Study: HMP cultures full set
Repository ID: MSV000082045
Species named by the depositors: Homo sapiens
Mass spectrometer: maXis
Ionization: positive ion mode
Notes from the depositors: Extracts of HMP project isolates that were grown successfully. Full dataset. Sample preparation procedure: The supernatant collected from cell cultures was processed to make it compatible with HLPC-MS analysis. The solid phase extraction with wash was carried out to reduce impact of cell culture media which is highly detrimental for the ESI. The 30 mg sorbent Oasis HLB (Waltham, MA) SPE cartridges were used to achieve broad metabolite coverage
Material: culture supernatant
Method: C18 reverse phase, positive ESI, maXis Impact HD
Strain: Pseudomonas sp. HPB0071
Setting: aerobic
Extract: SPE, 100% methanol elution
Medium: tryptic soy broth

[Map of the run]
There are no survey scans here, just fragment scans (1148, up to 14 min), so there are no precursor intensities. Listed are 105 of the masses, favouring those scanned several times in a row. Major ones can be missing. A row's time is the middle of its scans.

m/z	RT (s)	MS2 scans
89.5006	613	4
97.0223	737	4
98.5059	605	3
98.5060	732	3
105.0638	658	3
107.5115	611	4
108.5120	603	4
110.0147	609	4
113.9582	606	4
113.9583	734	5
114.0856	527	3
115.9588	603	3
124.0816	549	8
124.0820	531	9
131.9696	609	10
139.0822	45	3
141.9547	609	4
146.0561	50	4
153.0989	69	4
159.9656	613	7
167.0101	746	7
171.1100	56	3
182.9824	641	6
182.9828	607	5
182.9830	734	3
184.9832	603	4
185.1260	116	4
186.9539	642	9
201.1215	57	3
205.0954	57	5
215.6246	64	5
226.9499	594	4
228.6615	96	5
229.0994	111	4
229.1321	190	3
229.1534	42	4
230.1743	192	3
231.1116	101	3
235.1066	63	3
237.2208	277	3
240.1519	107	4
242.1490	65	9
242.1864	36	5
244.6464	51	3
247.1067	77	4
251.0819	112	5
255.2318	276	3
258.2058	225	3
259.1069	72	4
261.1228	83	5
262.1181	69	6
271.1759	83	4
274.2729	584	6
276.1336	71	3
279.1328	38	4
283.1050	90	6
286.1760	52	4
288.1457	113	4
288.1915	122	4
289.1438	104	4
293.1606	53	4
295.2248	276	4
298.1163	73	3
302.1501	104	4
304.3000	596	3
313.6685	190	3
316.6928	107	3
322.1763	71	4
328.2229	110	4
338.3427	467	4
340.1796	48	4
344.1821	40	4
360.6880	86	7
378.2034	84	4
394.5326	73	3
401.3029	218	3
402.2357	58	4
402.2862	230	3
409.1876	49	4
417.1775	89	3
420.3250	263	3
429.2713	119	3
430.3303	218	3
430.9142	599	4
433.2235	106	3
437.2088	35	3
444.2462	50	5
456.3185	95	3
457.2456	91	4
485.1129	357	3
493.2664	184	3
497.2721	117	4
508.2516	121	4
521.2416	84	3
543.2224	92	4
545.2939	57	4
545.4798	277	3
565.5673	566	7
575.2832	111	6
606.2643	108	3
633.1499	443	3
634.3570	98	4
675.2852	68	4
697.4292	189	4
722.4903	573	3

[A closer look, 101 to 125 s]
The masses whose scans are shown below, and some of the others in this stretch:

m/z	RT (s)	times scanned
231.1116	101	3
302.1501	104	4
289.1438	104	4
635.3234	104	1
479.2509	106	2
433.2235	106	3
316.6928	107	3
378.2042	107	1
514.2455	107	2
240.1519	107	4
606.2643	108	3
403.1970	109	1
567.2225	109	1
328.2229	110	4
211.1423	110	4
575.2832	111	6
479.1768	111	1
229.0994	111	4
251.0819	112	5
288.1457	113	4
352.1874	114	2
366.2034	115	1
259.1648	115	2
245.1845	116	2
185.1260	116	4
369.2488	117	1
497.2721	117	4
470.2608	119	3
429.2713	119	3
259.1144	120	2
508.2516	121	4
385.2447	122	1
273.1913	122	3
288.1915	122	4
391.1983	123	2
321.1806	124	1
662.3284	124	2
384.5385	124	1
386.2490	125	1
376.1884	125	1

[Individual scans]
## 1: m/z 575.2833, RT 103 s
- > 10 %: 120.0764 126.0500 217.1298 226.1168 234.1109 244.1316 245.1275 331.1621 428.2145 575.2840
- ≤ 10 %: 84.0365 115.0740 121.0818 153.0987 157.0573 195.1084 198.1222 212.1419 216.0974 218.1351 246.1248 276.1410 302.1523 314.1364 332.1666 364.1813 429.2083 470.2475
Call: [M+H]+ of C27H38N6O8; probably NC(=O)CCC(NC(=O)C1CCCN1C(=O)C1CCCN1C(=O)C(N)Cc1ccccc1)C(=O)NC(CO)C(=O)O or a near isomer. Class: Polypeptides.
Annotated peaks: 575.2840: C27H39N6O8+ precursor; 470.2475: C22H36N3O8+; 429.2083: C17H29N6O7+; 302.1523: C21H20NO+; 245.1275: C14H17N2O2+; 244.1316: C15H18NO2+; 234.1109: C13H16NO3+; 217.1298: C8H17N4O3+; 216.0974: C8H14N3O4+; 212.1419: C15H18N+; 198.1222: C9H16N3O2+; 195.1084: C5H15N4O4+; 120.0764: C3H10N3O2+

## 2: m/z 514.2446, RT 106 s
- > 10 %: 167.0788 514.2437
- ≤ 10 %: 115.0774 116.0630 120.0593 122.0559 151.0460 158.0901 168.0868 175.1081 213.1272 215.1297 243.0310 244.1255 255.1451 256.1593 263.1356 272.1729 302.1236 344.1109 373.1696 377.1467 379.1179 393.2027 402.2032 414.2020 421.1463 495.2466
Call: Best ion formula, uncertain: C21H36N7O6S+. This scan alone may not settle the call.
Annotated peaks: 514.2437: C21H36N7O6S+ precursor; 414.2020: C19H32N3O5S+; 344.1109: C11H18N7O4S+; 255.1451: C11H19N4O3+; 244.1255: C5H18N5O6+; 213.1272: C15H17O+; 175.1081: C7H15N2O3+; 120.0593: C3H10N3S+

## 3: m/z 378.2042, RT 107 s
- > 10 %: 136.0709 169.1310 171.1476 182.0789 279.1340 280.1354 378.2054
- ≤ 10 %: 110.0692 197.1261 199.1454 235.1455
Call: Best ion formula, uncertain: C19H28N3O5+. This scan alone may not settle the call.
Candidates for C19H27N3O5 [M+H]+, with the chance of each: Val-Tyr-Pro, CC(C)C(N)C(=O)NC(Cc1ccc(O)cc1)C(=O)N1CCCC1C(=O)O (0.13); Tyr-Val-Pro, CC(C)C(NC(=O)C(N)Cc1ccc(O)cc1)C(=O)N1CCCC1C(=O)O (0.06); other (0.81)
Annotated peaks: 378.2054: C19H28N3O5+ precursor; 279.1340: C14H19N2O4+ (loss of C5H9NO); 171.1476: C9H19N2O+; 136.0709: C3H10N3O3+

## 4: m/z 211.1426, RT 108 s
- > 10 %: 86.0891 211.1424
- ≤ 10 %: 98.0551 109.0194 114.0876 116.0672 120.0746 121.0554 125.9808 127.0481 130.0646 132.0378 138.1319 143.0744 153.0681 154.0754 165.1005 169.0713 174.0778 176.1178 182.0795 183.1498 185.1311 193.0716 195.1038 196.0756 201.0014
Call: Best ion formula, uncertain: C11H19N2O2+. This scan alone may not settle the call.

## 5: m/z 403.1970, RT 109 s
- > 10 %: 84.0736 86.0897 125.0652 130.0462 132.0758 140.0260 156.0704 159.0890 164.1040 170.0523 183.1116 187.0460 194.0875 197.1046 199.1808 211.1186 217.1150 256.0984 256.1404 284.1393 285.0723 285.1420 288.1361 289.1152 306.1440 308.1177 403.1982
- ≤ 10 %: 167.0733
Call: Best ion formula, uncertain: C20H27N4O5+.
Candidates for C20H26N4O5 [M+H]+, with the chance of each: CC(O)C(NC(=O)C(Cc1c[nH]c2ccccc12)NC(=O)C1CCCN1)C(=O)O (0.31); CC(O)C(NC(=O)C1CCCN1C(=O)C(N)Cc1c[nH]c2ccccc12)C(=O)O (0.20); other (0.49)
Annotated peaks: 403.1982: C20H27N4O5+ precursor; 306.1440: C15H20N3O4+ (loss of C5H7NO); 289.1152: C15H17N2O4+; 285.0723: C14H11N3O4+•; 284.1393: C16H18N3O2+; 256.1404: C12H20N2O4+•; 256.0984: C18H12N2+•; 211.1186: C9H15N4O2+; 197.1046: C10H15NO3+•; 187.0460: C5H7N4O4+; 183.1116: C9H15N2O2+; 132.0758: C4H10N3O2+

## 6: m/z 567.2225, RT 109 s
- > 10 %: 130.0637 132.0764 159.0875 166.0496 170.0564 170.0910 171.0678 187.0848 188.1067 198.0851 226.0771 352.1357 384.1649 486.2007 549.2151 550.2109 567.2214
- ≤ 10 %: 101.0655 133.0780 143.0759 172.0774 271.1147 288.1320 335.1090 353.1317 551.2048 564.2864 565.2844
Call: Best ion formula, uncertain: C24H35N6O8S+.
Candidates for C24H34N6O8S [M+H]+, with the chance of each: CC(O)C(NC(=O)C(Cc1c[nH]c2ccccc12)NC(=O)C(CCS(C)=O)NC(=O)C(N)CC(N)=O)C(=O)O (in silico) (0.05); CC(O)C(NC(=O)C(N)Cc1c[nH]c2ccccc12)C(=O)NC(CC(N)=O)C(=O)NC(CCS(C)=O)C(=O)O (in silico) (0.05); other (0.90)
Annotated peaks: 567.2214: C24H35N6O8S+ precursor; 551.2048: C24H33N5O8S+•; 549.2151: C24H33N6O7S+ (loss of H2O); 486.2007: C20H32N5O7S+ (loss of C4H3NO); 188.1067: C12H14NO+; 171.0678: C11H9NO+•; 170.0910: C7H12N3O2+; 170.0564: C6H8N3O3+; 166.0496: C8H8NO3+; 159.0875: C5H11N4O2+; 133.0780: C5H13N2S+; 132.0764: C4H10N3O2+; 130.0637: C9H8N+

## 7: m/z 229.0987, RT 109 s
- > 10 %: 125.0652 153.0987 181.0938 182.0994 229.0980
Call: Best ion formula, uncertain: C10H17N2O2S+. The call may need more than this one scan. Some main peaks are unassigned, so the spectrum may be mixed.

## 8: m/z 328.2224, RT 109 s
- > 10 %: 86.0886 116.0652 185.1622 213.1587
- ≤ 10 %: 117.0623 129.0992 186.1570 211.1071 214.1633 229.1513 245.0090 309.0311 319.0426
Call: Composition C16H30N3O4+; not identified further. This scan alone may not settle the call. Some main peaks are unassigned, so the spectrum may be mixed.

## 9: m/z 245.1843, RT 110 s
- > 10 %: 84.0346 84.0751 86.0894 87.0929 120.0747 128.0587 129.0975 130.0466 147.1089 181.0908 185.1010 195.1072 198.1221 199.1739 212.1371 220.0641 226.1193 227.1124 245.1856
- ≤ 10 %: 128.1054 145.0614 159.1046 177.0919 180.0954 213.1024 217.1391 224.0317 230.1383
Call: Composition C12H25N2O3+; not identified further. This scan alone may not settle the call. Some main peaks are unassigned, so the spectrum may be mixed.

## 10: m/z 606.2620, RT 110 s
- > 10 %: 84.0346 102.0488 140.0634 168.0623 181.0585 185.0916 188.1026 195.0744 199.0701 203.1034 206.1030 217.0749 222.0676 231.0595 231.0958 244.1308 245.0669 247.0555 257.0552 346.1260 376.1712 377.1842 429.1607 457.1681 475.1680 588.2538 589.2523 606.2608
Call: C24H40N5O13+; most likely C24H39N5O13 as [M+H]+. No structure assigned. This scan alone may not settle the call.
Annotated peaks: 606.2608: C24H40N5O13+ precursor; 588.2538: C24H38N5O12+ (loss of H2O); 376.1712: C15H26N3O8+; 346.1260: C13H20N3O8+; 257.0552: C13H9N2O4+; 247.0555: C8H11N2O7+; 245.0669: C11H9N4O3+; 231.0958: C9H15N2O5+; 231.0595: C8H11N2O6+; 222.0676: C15H10O2+•; 217.0749: C15H9N2+; 203.1034: C8H15N2O4+; 199.0701: C8H11N2O4+; 188.1026: C7H14N3O3+; 185.0916: C8H13N2O3+

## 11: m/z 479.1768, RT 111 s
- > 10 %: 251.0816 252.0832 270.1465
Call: Best ion formula, uncertain: C20H32N4NaO4S2+. Another ion of the same compound would help confirm this.

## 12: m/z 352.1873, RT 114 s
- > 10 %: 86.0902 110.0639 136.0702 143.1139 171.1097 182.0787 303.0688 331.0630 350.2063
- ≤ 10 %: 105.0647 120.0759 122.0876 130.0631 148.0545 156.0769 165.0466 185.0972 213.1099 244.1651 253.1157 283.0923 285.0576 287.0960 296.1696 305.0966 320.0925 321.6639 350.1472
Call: C17H26N3O5+; most likely C17H25N3O5 as [M+H]+. No structure assigned. Some main peaks are unassigned, so the spectrum may be mixed.

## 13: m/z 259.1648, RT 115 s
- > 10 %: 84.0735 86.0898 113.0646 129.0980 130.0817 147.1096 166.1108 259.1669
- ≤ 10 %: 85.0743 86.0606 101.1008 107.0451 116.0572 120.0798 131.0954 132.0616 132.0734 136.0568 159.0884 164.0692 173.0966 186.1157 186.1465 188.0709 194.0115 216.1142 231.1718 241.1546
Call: Neutral losses: H2O to 241.1546. Small ions: 86.0606 C4H8NO+.

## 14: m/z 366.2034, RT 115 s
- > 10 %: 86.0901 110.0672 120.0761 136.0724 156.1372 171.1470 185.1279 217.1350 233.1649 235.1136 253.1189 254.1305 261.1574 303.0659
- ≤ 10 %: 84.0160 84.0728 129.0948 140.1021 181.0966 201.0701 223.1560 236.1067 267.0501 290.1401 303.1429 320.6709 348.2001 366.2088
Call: Best ion formula, uncertain: C18H28N3O5+. The call may need more than this one scan.
Annotated peaks: 290.1401: C16H20NO4+ (loss of C2H8N2O); 261.1574: C15H21N2O2+; 254.1305: C17H18O2+•; 253.1189: C12H17N2O4+; 236.1067: C16H14NO+; 233.1649: C14H21N2O+; 201.0701: C16H9+; 185.1279: C9H17N2O2+; 181.0966: C9H13N2O2+; 156.1372: C9H18NO+; 120.0761: C3H10N3O2+

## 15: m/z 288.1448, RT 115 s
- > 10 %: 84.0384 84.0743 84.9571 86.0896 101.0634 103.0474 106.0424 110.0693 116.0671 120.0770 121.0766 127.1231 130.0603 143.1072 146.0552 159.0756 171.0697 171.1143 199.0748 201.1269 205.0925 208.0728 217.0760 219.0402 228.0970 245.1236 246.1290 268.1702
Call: Small ions: 143.1072 C8H15O2+, 127.1231 C7H15N2+.

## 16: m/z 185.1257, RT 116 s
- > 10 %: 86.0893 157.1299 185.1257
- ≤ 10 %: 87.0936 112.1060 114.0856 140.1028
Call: Neutral losses: CO to 157.1299, CH3NO to 140.1028.

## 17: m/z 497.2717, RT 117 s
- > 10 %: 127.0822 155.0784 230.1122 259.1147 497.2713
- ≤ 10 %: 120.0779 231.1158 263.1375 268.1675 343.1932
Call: C22H37N6O7+; most likely C22H36N6O7 as [M+H]+. No structure assigned. Class: Polypeptides. This scan alone may not settle the call.
Candidates for C22H36N6O7 [M+H]+, with the chance of each: CCC(C)C(NC(=O)C1CCCN1C(=O)CN)C(=O)N1CCCC1C(=O)NC(CC(N)=O)C(=O)O (0.19); CCC(C)C(NC(=O)CNC(=O)C1CCCN1)C(=O)N1CCCC1C(=O)NC(CC(N)=O)C(=O)O (in silico) (0.03); other (0.78)
Annotated peaks: 497.2713: C22H37N6O7+ precursor; 343.1932: C10H27N6O7+; 263.1375: C14H19N2O3+; 259.1147: C8H15N6O4+; 230.1122: C9H16N3O4+; 155.0784: C5H9N5O+•

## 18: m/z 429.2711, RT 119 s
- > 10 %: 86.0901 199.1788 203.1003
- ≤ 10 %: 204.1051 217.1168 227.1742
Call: Best ion formula, uncertain: C20H37N4O6+. This scan alone may not settle the call.

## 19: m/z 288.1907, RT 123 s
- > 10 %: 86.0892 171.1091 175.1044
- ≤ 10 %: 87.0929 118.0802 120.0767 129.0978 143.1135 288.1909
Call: Best ion formula, uncertain: C13H26N3O4+. This scan alone may not settle the call. Some main peaks are unassigned, so the spectrum may be mixed.

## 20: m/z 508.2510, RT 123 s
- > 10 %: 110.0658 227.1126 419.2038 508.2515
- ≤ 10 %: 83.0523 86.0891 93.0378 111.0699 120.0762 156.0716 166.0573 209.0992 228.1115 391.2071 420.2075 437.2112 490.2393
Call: Best ion formula, uncertain: C22H34N7O7+. This scan alone may not settle the call.

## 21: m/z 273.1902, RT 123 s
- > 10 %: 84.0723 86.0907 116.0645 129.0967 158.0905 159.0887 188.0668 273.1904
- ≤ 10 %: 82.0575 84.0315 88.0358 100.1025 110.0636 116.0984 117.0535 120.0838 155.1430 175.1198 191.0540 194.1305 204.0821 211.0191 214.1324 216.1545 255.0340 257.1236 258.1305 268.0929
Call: Best ion formula, uncertain: C12H25N4O3+. This scan alone may not settle the call. Some main peaks are unassigned, so the spectrum may be mixed.

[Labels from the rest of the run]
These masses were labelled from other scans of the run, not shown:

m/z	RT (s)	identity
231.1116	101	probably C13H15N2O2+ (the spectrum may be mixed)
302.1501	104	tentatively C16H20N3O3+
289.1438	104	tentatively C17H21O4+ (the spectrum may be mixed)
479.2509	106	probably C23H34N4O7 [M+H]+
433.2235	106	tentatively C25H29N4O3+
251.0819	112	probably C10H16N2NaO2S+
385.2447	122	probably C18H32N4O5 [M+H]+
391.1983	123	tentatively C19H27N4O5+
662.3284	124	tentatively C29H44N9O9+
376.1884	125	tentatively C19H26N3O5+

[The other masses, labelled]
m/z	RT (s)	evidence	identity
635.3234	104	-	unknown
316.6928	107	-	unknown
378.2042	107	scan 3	tentatively C19H28N3O5+
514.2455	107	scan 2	tentatively C21H36N7O6S+
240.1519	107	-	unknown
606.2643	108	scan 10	probably C24H39N5O13 [M+H]+
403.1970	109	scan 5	tentatively C20H27N4O5+
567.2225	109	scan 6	tentatively C24H35N6O8S+
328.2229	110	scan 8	probably C16H30N3O4+ (the spectrum may be mixed)
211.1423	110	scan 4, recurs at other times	tentatively C11H19N2O2+ (perhaps background, or a peak's tail)
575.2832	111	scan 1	likely NC(=O)CCC(NC(=O)C1CCCN1C(=O)C1CCCN1C(=O)C(N)Cc1ccccc1)C(=O)NC(CO)C(=O)O or an isomer, C27H38N6O8 [M+H]+
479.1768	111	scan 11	tentatively C20H32N4NaO4S2+
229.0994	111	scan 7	tentatively C10H17N2O2S+ (the spectrum may be mixed)
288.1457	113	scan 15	unknown
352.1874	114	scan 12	probably C17H25N3O5 [M+H]+ (the spectrum may be mixed)
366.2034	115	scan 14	tentatively C18H28N3O5+
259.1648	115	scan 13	unknown
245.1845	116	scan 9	probably C12H25N2O3+ (the spectrum may be mixed)
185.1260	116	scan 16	unknown
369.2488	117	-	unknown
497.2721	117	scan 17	probably C22H36N6O7 [M+H]+
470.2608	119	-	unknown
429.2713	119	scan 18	tentatively C20H37N4O6+
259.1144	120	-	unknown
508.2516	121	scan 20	tentatively C22H34N7O7+
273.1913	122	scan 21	tentatively C12H25N4O3+ (the spectrum may be mixed)
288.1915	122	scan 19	tentatively C13H26N3O4+ (the spectrum may be mixed)
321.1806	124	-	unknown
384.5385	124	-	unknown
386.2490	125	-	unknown